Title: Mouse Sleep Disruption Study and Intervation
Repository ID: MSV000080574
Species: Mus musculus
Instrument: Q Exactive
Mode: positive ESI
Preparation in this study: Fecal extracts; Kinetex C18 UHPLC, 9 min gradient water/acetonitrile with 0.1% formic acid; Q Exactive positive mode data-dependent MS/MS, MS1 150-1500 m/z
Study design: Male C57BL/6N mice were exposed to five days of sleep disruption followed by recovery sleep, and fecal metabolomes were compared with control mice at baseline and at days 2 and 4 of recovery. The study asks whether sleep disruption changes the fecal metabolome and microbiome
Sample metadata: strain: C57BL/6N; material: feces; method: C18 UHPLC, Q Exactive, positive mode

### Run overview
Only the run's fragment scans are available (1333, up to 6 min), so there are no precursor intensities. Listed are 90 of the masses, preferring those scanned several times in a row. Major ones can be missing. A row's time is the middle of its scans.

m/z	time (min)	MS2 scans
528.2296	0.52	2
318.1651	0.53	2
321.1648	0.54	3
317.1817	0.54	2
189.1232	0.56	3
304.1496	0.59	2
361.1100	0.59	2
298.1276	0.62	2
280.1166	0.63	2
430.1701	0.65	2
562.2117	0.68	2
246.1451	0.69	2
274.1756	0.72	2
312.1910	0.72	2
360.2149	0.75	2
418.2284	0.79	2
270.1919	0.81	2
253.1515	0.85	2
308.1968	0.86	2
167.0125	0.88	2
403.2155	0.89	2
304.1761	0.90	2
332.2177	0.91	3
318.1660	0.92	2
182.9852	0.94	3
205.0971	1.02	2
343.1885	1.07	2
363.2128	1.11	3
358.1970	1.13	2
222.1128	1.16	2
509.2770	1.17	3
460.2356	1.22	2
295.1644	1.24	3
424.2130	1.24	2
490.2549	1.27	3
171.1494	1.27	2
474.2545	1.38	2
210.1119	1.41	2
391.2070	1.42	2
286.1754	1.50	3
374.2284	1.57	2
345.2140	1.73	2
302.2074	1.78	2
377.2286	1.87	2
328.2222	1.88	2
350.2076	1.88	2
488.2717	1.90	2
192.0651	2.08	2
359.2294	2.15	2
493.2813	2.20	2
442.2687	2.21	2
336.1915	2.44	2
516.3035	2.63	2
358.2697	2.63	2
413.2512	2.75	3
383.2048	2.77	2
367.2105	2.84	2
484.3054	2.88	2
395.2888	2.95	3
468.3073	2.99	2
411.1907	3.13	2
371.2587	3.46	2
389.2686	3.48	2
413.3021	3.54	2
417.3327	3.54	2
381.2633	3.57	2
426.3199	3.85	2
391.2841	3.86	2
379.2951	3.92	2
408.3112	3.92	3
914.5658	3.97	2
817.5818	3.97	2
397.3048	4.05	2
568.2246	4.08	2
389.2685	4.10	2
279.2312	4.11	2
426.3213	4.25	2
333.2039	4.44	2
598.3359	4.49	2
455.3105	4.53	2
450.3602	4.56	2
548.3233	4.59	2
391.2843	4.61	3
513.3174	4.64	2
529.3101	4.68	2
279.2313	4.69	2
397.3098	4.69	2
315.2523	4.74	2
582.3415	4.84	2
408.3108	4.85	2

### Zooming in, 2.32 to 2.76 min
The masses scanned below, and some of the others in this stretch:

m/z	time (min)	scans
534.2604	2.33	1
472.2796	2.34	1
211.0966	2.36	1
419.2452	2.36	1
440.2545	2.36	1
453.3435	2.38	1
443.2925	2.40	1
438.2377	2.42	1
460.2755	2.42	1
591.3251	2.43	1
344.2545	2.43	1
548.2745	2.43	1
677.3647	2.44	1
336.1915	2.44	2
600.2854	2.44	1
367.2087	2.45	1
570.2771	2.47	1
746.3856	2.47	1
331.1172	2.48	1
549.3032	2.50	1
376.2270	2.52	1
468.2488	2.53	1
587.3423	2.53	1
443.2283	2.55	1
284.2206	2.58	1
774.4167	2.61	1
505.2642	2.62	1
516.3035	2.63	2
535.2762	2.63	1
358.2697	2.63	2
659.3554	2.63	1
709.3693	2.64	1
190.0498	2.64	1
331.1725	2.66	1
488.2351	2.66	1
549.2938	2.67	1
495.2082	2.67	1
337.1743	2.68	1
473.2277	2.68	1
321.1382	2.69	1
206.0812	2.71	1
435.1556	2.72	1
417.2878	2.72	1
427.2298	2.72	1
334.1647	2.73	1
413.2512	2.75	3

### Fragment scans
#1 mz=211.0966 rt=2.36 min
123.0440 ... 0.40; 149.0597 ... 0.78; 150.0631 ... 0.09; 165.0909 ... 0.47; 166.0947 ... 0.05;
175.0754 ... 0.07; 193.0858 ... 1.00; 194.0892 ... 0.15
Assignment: C11H15O4+; most likely C11H14O4 as [M+H]+. No structure assigned. Confidence 0.99.
Peaks: m/z 193.0858 C11H13O3+; m/z 175.0754 C11H11O2+; m/z 165.0909 C10H13O2+; m/z 149.0597 C9H9O2+; m/z 123.0440 C7H7O2+
Chance of each structure for C11H14O4 [M+H]+: 42% O=C(O)CCCCc1cc(O)cc(O)c1; 8% 5-34DiHydroxyPhenylValeric acid, O=C(O)CCCCc1ccc(O)c(O)c1; 50% other

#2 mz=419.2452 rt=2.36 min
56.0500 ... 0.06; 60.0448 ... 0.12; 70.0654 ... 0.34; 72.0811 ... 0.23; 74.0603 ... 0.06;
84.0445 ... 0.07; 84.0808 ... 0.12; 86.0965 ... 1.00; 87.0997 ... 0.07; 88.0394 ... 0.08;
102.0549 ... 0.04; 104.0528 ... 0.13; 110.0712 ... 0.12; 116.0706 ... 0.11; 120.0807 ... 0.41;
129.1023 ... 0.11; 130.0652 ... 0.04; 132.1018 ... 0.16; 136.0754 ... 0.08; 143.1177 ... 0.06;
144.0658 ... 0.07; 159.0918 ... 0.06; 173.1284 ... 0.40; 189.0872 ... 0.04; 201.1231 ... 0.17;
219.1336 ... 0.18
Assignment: Low-mass fragments fit 159.0918 C10H11N2+, 144.0658 C6H10NO3+, 129.1023 C6H13N2O+, 116.0706 C5H10NO2+, 110.0712 C5H8N3+, 88.0394 C3H6NO2+, 86.0965 C5H12N+, 84.0808 C5H10N+, 84.0445 C4H6NO+, 74.0603 C3H8NO+, 72.0811 C4H10N+, 70.0654 C4H8N+, 60.0448 C2H6NO+, 56.0500 C3H6N+. Often a marker: 86.0965 (leucine or isoleucine immonium), 70.0654 (proline immonium); isomers are possible.

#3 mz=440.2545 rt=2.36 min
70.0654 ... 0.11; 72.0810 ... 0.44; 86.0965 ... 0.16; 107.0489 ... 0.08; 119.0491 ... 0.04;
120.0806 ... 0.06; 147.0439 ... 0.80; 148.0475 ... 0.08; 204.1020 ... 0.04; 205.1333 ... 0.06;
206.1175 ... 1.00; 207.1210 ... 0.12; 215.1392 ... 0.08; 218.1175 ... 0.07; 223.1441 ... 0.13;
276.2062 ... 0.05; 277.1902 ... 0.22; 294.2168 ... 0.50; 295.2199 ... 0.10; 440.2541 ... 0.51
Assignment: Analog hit: Dicoumaroyl Spermidine | O=C(C=Cc1ccc(O)cc1)NCCCCNCCCNC(=O)C=Cc1ccc(O)cc1 | [M+H]+ | delta +2.0157 | +H2. 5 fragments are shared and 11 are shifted. So [M+H]+ of C25H33N3O4. The formula is firmer than the structure.
Peaks: m/z 440.2541 C25H34N3O4+ (precursor); m/z 294.2168 C16H28N3O2+; m/z 277.1902 C16H25N2O2+; m/z 276.2062 C16H26N3O+; m/z 223.1441 C12H19N2O2+; m/z 206.1175 C12H16NO2+; m/z 205.1333 C12H17N2O+; m/z 204.1020 C12H14NO2+; m/z 147.0439 C9H7O2+; m/z 119.0491 C8H7O+; m/z 72.0810 C4H10N+

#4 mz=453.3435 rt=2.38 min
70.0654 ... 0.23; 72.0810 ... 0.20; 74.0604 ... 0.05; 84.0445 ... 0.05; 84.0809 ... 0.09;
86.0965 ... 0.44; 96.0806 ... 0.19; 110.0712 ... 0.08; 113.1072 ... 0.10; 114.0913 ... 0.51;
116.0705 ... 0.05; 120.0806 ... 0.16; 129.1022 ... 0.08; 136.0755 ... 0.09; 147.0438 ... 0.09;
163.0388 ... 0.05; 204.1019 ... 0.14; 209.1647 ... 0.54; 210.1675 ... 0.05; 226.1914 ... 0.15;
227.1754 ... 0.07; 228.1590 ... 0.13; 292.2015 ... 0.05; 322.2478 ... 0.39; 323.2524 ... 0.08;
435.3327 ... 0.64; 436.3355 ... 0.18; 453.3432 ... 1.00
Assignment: Best ion formula, uncertain: C24H45N4O4+. Confidence 0.60.
Peaks: m/z 453.3432 C24H45N4O4+ (precursor); m/z 435.3327 C24H43N4O3+; m/z 322.2478 C18H32N3O2+; m/z 292.2015 C16H26N3O2+; m/z 228.1590 C12H22NO3+; m/z 227.1754 C12H23N2O2+; m/z 226.1914 C12H24N3O+; m/z 209.1647 C12H21N2O+; m/z 204.1019 C12H14NO2+; m/z 163.0388 C9H7O3+; m/z 147.0438 C9H7O2+; m/z 136.0755 C8H10NO+; m/z 129.1022 C6H13N2O+; m/z 116.0705 C5H10NO2+; m/z 114.0913 C6H12NO+; m/z 113.1072 C6H13N2+; m/z 110.0712 C5H8N3+; m/z 96.0806 C6H10N+; m/z 86.0965 C5H12N+; m/z 84.0809 C5H10N+; m/z 84.0445 C4H6NO+; m/z 74.0604 C3H8NO+; m/z 72.0810 C4H10N+; m/z 70.0654 C4H8N+

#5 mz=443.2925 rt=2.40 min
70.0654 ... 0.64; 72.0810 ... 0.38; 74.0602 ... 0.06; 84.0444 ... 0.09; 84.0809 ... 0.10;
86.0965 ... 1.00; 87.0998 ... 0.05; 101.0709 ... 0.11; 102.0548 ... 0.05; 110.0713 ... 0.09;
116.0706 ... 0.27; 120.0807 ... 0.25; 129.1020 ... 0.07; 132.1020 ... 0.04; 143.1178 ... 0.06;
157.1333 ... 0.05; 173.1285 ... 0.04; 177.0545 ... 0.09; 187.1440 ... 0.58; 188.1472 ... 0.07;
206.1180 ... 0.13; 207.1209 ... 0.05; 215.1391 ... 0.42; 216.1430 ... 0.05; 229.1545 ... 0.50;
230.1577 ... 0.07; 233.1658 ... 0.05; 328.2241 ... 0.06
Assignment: Ranked ion formulas (unconfirmed): C23H43N2O4S+ 0.12. Low-mass fragments fit 116.0706 C5H10NO2+, 101.0709 C4H9N2O+, 86.0965 C5H12N+, 84.0809 C5H10N+, 84.0444 C4H6NO+, 74.0602 C3H8NO+, 72.0810 C4H10N+, 70.0654 C4H8N+. Often a marker: 86.0965 (leucine or isoleucine immonium), 70.0654 (proline immonium); isomers are possible.

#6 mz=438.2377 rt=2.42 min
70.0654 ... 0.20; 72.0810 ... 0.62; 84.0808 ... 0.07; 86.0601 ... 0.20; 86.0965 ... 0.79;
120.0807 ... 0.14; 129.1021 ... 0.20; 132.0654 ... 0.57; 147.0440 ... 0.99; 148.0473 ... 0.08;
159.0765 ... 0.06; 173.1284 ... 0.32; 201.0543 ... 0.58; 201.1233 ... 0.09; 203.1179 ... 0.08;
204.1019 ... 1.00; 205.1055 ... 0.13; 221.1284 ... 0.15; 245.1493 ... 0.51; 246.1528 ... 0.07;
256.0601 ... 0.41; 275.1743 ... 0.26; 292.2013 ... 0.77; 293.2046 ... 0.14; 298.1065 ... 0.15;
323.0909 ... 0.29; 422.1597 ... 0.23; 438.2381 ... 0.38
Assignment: C25H32N3O4+; most likely C25H31N3O4 as [M+H]+. No structure assigned. Confidence 0.92.
Peaks: m/z 438.2381 C25H32N3O4+ (precursor); m/z 298.1065 C17H16NO4+; m/z 292.2013 C16H26N3O2+; m/z 275.1743 C16H23N2O2+; m/z 256.0601 C14H10NO4+; m/z 245.1493 C11H21N2O4+; m/z 221.1284 C12H17N2O2+; m/z 204.1019 C12H14NO2+; m/z 203.1179 C12H15N2O+; m/z 201.1233 C9H17N2O3+; m/z 201.0543 C12H9O3+; m/z 173.1284 C8H17N2O2+; m/z 159.0765 C6H11N2O3+; m/z 147.0440 C9H7O2+; m/z 132.0654 C5H10NO3+; m/z 129.1021 C6H13N2O+; m/z 86.0965 C5H12N+; m/z 86.0601 C4H8NO+; m/z 84.0808 C5H10N+; m/z 72.0810 C4H10N+; m/z 70.0654 C4H8N+
Chance of each structure for C25H31N3O4 [M+H]+: 29% Dicoumaroyl Spermidine, O=C(C=Cc1ccc(O)cc1)NCCCCNCCCNC(=O)C=Cc1ccc(O)cc1; 20% O=C1CC(c2ccc(O)cc2)NCCCN(C(=O)C=Cc2ccc(O)cc2)CCCCN1; 3% O=C1CC(c2ccc(O)cc2)NCCCCN(C(=O)C=Cc2ccc(O)cc2)CCCN1 (in silico); 48% other

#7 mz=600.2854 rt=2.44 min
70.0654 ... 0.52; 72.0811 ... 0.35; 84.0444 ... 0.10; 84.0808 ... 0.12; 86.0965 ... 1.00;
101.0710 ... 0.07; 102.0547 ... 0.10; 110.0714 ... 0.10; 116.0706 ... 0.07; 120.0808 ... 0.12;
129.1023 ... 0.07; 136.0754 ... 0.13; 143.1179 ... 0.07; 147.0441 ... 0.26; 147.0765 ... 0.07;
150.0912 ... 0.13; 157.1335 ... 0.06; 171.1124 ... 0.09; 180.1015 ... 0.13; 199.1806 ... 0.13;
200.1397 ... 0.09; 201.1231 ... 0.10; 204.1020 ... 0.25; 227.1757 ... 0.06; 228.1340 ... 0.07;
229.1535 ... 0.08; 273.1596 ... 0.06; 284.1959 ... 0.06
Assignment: Low-mass fragments fit 147.0765 C5H11N2O3+, 129.1023 C6H13N2O+, 116.0706 C5H10NO2+, 102.0547 C4H8NO2+, 101.0710 C4H9N2O+, 86.0965 C5H12N+, 84.0808 C5H10N+, 84.0444 C4H6NO+, 72.0811 C4H10N+, 70.0654 C4H8N+. Often a marker: 86.0965 (leucine or isoleucine immonium), 70.0654 (proline immonium); isomers are possible.

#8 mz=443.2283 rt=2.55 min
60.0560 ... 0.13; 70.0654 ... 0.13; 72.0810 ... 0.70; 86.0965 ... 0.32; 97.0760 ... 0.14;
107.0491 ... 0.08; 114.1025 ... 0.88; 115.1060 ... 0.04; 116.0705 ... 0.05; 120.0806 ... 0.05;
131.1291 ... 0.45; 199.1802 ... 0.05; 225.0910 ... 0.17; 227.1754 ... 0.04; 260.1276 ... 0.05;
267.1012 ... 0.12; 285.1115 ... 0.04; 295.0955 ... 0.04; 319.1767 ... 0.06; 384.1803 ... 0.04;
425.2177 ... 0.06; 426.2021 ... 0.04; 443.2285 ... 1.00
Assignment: C23H31N4O5+; most likely C23H30N4O5 as [M+H]+. No structure assigned. Confidence 0.98.
Peaks: m/z 443.2285 C23H31N4O5+ (precursor); m/z 426.2021 C23H28N3O5+; m/z 425.2177 C23H29N4O4+; m/z 384.1803 C22H26NO5+; m/z 319.1767 C16H23N4O3+; m/z 295.0955 C18H15O4+; m/z 285.1115 C17H17O4+; m/z 267.1012 C17H15O3+; m/z 260.1276 C15H18NO3+; m/z 227.1754 C12H23N2O2+; m/z 225.0910 C15H13O2+; m/z 199.1802 C11H23N2O+; m/z 131.1291 C5H15N4+; m/z 116.0705 C5H10NO2+; m/z 114.1025 C5H12N3+; m/z 107.0491 C7H7O+; m/z 97.0760 C5H9N2+; m/z 86.0965 C5H12N+; m/z 72.0810 C4H10N+; m/z 70.0654 C4H8N+

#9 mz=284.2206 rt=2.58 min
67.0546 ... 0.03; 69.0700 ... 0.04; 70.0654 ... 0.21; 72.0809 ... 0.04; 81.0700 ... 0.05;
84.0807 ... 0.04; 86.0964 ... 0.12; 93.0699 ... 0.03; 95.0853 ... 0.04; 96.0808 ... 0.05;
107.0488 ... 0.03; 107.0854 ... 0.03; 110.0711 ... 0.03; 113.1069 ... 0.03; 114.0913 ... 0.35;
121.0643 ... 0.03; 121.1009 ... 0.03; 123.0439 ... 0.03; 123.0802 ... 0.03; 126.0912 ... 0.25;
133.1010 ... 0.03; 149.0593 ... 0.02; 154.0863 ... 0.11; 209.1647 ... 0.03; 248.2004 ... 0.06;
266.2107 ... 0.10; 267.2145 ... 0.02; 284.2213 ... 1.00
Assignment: C16H30NO3+; most likely C16H29NO3 as [M+H]+. No structure assigned. Confidence 0.76.
Peaks: m/z 284.2213 C16H30NO3+ (precursor); m/z 266.2107 C16H28NO2+; m/z 248.2004 C16H26NO+; m/z 154.0863 C8H12NO2+; m/z 149.0593 C9H9O2+; m/z 133.1010 C10H13+; m/z 126.0912 C7H12NO+; m/z 123.0802 C8H11O+; m/z 123.0439 C7H7O2+; m/z 121.1009 C9H13+; m/z 121.0643 C8H9O+; m/z 114.0913 C6H12NO+; m/z 107.0854 C8H11+; m/z 107.0488 C7H7O+; m/z 96.0808 C6H10N+; m/z 95.0853 C7H11+; m/z 93.0699 C7H9+; m/z 86.0964 C5H12N+; m/z 84.0807 C5H10N+; m/z 81.0700 C6H9+; m/z 72.0809 C4H10N+; m/z 70.0654 C4H8N+; m/z 69.0700 C5H9+; m/z 67.0546 C5H7+

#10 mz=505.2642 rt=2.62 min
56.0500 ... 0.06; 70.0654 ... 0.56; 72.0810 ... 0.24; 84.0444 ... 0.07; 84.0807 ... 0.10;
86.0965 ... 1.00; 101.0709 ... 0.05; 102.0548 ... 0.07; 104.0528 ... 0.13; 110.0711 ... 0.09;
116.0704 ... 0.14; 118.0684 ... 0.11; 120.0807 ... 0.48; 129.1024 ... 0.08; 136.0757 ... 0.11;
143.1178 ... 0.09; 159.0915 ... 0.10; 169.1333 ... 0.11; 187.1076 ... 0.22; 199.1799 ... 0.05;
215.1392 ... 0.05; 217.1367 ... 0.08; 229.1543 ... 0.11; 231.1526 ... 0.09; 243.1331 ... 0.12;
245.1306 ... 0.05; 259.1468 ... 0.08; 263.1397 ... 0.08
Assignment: C25H37N4O7+; most likely C25H36N4O7 as [M+H]+. No structure assigned. Confidence 0.90.
Peaks: m/z 263.1397 C14H19N2O3+; m/z 259.1468 C20H19+; m/z 243.1331 C11H19N2O4+; m/z 229.1543 C11H21N2O3+; m/z 215.1392 C10H19N2O3+; m/z 199.1799 C11H23N2O+; m/z 187.1076 C8H15N2O3+; m/z 169.1333 C9H17N2O+; m/z 159.0915 C10H11N2+; m/z 143.1178 C7H15N2O+; m/z 136.0757 C8H10NO+; m/z 129.1024 C6H13N2O+; m/z 116.0704 C5H10NO2+; m/z 110.0711 C5H8N3+; m/z 102.0548 C4H8NO2+; m/z 101.0709 C4H9N2O+; m/z 86.0965 C5H12N+; m/z 84.0807 C5H10N+; m/z 84.0444 C4H6NO+; m/z 72.0810 C4H10N+; m/z 70.0654 C4H8N+; m/z 56.0500 C3H6N+

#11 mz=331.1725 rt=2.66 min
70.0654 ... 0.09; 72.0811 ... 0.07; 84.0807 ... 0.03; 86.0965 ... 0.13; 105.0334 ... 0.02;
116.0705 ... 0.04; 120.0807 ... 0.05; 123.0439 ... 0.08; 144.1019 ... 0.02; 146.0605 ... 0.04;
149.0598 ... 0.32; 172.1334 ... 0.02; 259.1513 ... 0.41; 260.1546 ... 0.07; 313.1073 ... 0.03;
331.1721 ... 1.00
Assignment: Low-mass fragments fit 172.1334 C9H18NO2+, 144.1019 C7H14NO2+, 116.0705 C5H10NO2+, 86.0965 C5H12N+, 84.0807 C5H10N+, 72.0811 C4H10N+, 70.0654 C4H8N+. Often a marker: 86.0965 (leucine or isoleucine immonium), 70.0654 (proline immonium); isomers are possible.

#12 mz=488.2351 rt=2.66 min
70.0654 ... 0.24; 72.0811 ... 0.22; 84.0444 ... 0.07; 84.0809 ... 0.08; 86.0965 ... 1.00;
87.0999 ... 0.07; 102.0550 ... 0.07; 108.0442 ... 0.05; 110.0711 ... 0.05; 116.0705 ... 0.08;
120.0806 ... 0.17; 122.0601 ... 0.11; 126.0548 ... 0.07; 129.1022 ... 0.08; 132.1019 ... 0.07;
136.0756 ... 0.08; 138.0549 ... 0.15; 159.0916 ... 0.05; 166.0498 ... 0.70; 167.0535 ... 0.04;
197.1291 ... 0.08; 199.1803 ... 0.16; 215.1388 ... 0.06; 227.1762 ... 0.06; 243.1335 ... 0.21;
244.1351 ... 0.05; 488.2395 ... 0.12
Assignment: Low-mass fragments fit 132.1019 C6H14NO2+, 116.0705 C5H10NO2+, 110.0711 C5H8N3+, 102.0550 C4H8NO2+, 86.0965 C5H12N+, 84.0809 C5H10N+, 84.0444 C4H6NO+, 72.0811 C4H10N+, 70.0654 C4H8N+. Often a marker: 86.0965 (leucine or isoleucine immonium), 70.0654 (proline immonium); isomers are possible.

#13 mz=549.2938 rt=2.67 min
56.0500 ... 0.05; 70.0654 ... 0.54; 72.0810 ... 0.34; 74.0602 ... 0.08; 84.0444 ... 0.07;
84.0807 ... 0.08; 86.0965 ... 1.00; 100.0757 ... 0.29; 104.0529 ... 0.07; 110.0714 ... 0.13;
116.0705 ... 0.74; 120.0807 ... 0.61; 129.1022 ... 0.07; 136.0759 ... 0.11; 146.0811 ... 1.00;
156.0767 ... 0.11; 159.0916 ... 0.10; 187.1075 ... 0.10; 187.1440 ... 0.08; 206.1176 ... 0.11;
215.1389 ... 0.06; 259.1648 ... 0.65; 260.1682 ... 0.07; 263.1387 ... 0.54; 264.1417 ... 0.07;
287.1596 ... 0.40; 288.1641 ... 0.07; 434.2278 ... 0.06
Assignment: C27H41N4O8+; most likely C27H40N4O8 as [M+H]+. No structure assigned. Confidence 0.72.
Peaks: m/z 434.2278 C22H32N3O6+; m/z 287.1596 C13H23N2O5+; m/z 263.1387 C14H19N2O3+; m/z 259.1648 C12H23N2O4+; m/z 215.1389 C10H19N2O3+; m/z 206.1176 C12H16NO2+; m/z 187.1440 C9H19N2O2+; m/z 187.1075 C8H15N2O3+; m/z 159.0916 C10H11N2+; m/z 156.0767 C6H10N3O2+; m/z 146.0811 C6H12NO3+; m/z 136.0759 C8H10NO+; m/z 129.1022 C6H13N2O+; m/z 116.0705 C5H10NO2+; m/z 110.0714 C5H8N3+; m/z 100.0757 C5H10NO+; m/z 86.0965 C5H12N+; m/z 84.0807 C5H10N+; m/z 84.0444 C4H6NO+; m/z 74.0602 C3H8NO+; m/z 72.0810 C4H10N+; m/z 70.0654 C4H8N+; m/z 56.0500 C3H6N+

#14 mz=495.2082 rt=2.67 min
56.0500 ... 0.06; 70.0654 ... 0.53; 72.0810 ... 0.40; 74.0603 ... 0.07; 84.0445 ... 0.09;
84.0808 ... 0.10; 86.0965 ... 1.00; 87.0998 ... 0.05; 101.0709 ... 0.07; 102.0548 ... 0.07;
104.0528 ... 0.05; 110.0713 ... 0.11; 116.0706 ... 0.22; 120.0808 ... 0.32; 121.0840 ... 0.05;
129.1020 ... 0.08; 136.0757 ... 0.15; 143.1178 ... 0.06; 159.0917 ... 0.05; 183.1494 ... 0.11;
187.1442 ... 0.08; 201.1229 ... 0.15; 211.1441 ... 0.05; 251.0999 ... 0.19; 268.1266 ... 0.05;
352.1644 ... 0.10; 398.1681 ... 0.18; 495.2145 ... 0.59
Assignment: Low-mass fragments fit 136.0757 C8H10NO+, 116.0706 C5H10NO2+, 102.0548 C4H8NO2+, 101.0709 C4H9N2O+, 86.0965 C5H12N+, 84.0808 C5H10N+, 84.0445 C4H6NO+, 74.0603 C3H8NO+, 72.0810 C4H10N+, 70.0654 C4H8N+, 56.0500 C3H6N+. Often a marker: 86.0965 (leucine or isoleucine immonium), 70.0654 (proline immonium); isomers are possible.

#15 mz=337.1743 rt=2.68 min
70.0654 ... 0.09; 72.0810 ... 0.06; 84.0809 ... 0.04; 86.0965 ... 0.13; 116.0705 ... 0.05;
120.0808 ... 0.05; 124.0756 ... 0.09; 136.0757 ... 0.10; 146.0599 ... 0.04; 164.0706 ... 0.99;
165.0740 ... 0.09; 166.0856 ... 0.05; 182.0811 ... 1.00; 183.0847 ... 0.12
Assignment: C17H25N2O5+; most likely C17H24N2O5 as [M+H]+. No structure assigned. This scan alone may not settle the call. Confidence 0.74.
Peaks: m/z 182.0811 C9H12NO3+; m/z 166.0856 C9H12NO2+; m/z 164.0706 C9H10NO2+; m/z 146.0599 C9H8NO+; m/z 136.0757 C8H10NO+; m/z 124.0756 C7H10NO+; m/z 116.0705 C5H10NO2+; m/z 86.0965 C5H12N+; m/z 84.0809 C5H10N+; m/z 72.0810 C4H10N+; m/z 70.0654 C4H8N+

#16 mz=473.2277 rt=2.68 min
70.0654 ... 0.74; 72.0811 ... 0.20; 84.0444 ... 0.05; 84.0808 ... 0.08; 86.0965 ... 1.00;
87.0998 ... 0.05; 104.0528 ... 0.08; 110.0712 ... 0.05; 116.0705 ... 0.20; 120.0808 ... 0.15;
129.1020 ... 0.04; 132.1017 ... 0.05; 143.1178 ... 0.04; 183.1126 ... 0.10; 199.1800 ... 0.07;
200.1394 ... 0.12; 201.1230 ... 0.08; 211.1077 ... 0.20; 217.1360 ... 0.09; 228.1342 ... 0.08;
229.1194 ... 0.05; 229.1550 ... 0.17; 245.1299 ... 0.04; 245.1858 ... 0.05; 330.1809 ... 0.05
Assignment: Low-mass fragments fit 116.0705 C5H10NO2+, 110.0712 C5H8N3+, 86.0965 C5H12N+, 84.0808 C5H10N+, 72.0811 C4H10N+, 70.0654 C4H8N+. Often a marker: 86.0965 (leucine or isoleucine immonium), 70.0654 (proline immonium); isomers are possible.

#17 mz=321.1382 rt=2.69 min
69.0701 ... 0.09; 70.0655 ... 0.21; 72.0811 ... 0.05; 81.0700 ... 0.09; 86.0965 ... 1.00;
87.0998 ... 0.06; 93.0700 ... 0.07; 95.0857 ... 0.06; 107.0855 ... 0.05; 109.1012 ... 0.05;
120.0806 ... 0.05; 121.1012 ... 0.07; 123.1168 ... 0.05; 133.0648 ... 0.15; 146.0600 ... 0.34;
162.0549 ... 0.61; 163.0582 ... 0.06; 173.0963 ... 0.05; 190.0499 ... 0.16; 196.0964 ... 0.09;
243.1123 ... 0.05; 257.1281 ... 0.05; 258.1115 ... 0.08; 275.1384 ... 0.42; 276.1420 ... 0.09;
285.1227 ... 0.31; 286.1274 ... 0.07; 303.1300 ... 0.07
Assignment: Low-mass fragments fit 123.1168 C9H15+, 121.1012 C9H13+, 107.0855 C8H11+, 95.0857 C7H11+, 93.0700 C7H9+, 86.0965 C5H12N+, 81.0700 C6H9+, 70.0655 C4H8N+, 69.0701 C5H9+. Often a marker: 86.0965 (leucine or isoleucine immonium), 70.0655 (proline immonium); isomers are possible.

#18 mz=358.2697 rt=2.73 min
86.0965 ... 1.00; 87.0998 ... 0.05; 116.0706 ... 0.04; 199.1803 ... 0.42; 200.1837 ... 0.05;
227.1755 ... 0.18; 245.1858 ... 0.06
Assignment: C18H36N3O4+; most likely C18H35N3O4 as [M+H]+. No structure assigned. Confidence 0.99.
Peaks: m/z 245.1858 C12H25N2O3+; m/z 227.1755 C12H23N2O2+; m/z 199.1803 C11H23N2O+; m/z 116.0706 C5H10NO2+; m/z 86.0965 C5H12N+
Chance of each structure for C18H35N3O4 [M+H]+: 15% Leu-leu-leu, CC(C)CC(N)C(=O)NC(CC(C)C)C(=O)NC(CC(C)C)C(=O)O; 4% Ile-Ile-Ile, CCC(C)C(N)C(=O)NC(C(=O)NC(C(=O)O)C(C)CC)C(C)CC; 81% other

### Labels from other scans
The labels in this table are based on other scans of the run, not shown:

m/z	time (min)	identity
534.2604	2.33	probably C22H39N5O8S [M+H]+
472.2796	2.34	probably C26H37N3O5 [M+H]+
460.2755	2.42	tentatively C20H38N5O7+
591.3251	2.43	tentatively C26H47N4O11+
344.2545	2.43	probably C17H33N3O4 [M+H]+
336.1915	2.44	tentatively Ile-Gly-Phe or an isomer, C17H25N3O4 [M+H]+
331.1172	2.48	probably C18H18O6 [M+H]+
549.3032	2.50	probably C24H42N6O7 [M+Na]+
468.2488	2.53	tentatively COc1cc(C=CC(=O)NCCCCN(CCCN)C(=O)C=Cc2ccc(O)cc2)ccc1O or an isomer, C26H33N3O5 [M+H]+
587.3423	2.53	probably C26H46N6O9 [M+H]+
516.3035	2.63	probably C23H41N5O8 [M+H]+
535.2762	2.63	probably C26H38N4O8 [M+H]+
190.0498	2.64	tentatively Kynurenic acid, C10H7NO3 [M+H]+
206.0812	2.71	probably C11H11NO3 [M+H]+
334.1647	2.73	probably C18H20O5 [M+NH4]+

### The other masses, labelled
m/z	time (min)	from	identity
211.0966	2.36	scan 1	probably C11H14O4 [M+H]+
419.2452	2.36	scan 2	unknown
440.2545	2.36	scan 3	probably C25H33N3O4 [M+H]+
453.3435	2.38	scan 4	tentatively C24H45N4O4+
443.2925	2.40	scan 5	unknown
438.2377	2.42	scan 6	probably C25H31N3O4 [M+H]+
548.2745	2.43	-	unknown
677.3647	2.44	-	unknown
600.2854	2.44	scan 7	unknown
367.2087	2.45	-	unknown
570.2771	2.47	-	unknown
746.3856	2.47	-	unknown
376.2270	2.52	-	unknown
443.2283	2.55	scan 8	probably C23H30N4O5 [M+H]+
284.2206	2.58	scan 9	probably C16H29NO3 [M+H]+
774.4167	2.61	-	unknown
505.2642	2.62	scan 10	probably C25H36N4O7 [M+H]+
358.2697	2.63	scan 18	probably C18H35N3O4 [M+H]+
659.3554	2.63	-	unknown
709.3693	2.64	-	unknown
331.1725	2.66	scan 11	unknown
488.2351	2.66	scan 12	unknown
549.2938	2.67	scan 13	probably C27H40N4O8 [M+H]+
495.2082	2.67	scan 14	unknown
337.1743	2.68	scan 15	probably C17H24N2O5 [M+H]+
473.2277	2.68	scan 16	unknown
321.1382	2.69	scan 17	unknown
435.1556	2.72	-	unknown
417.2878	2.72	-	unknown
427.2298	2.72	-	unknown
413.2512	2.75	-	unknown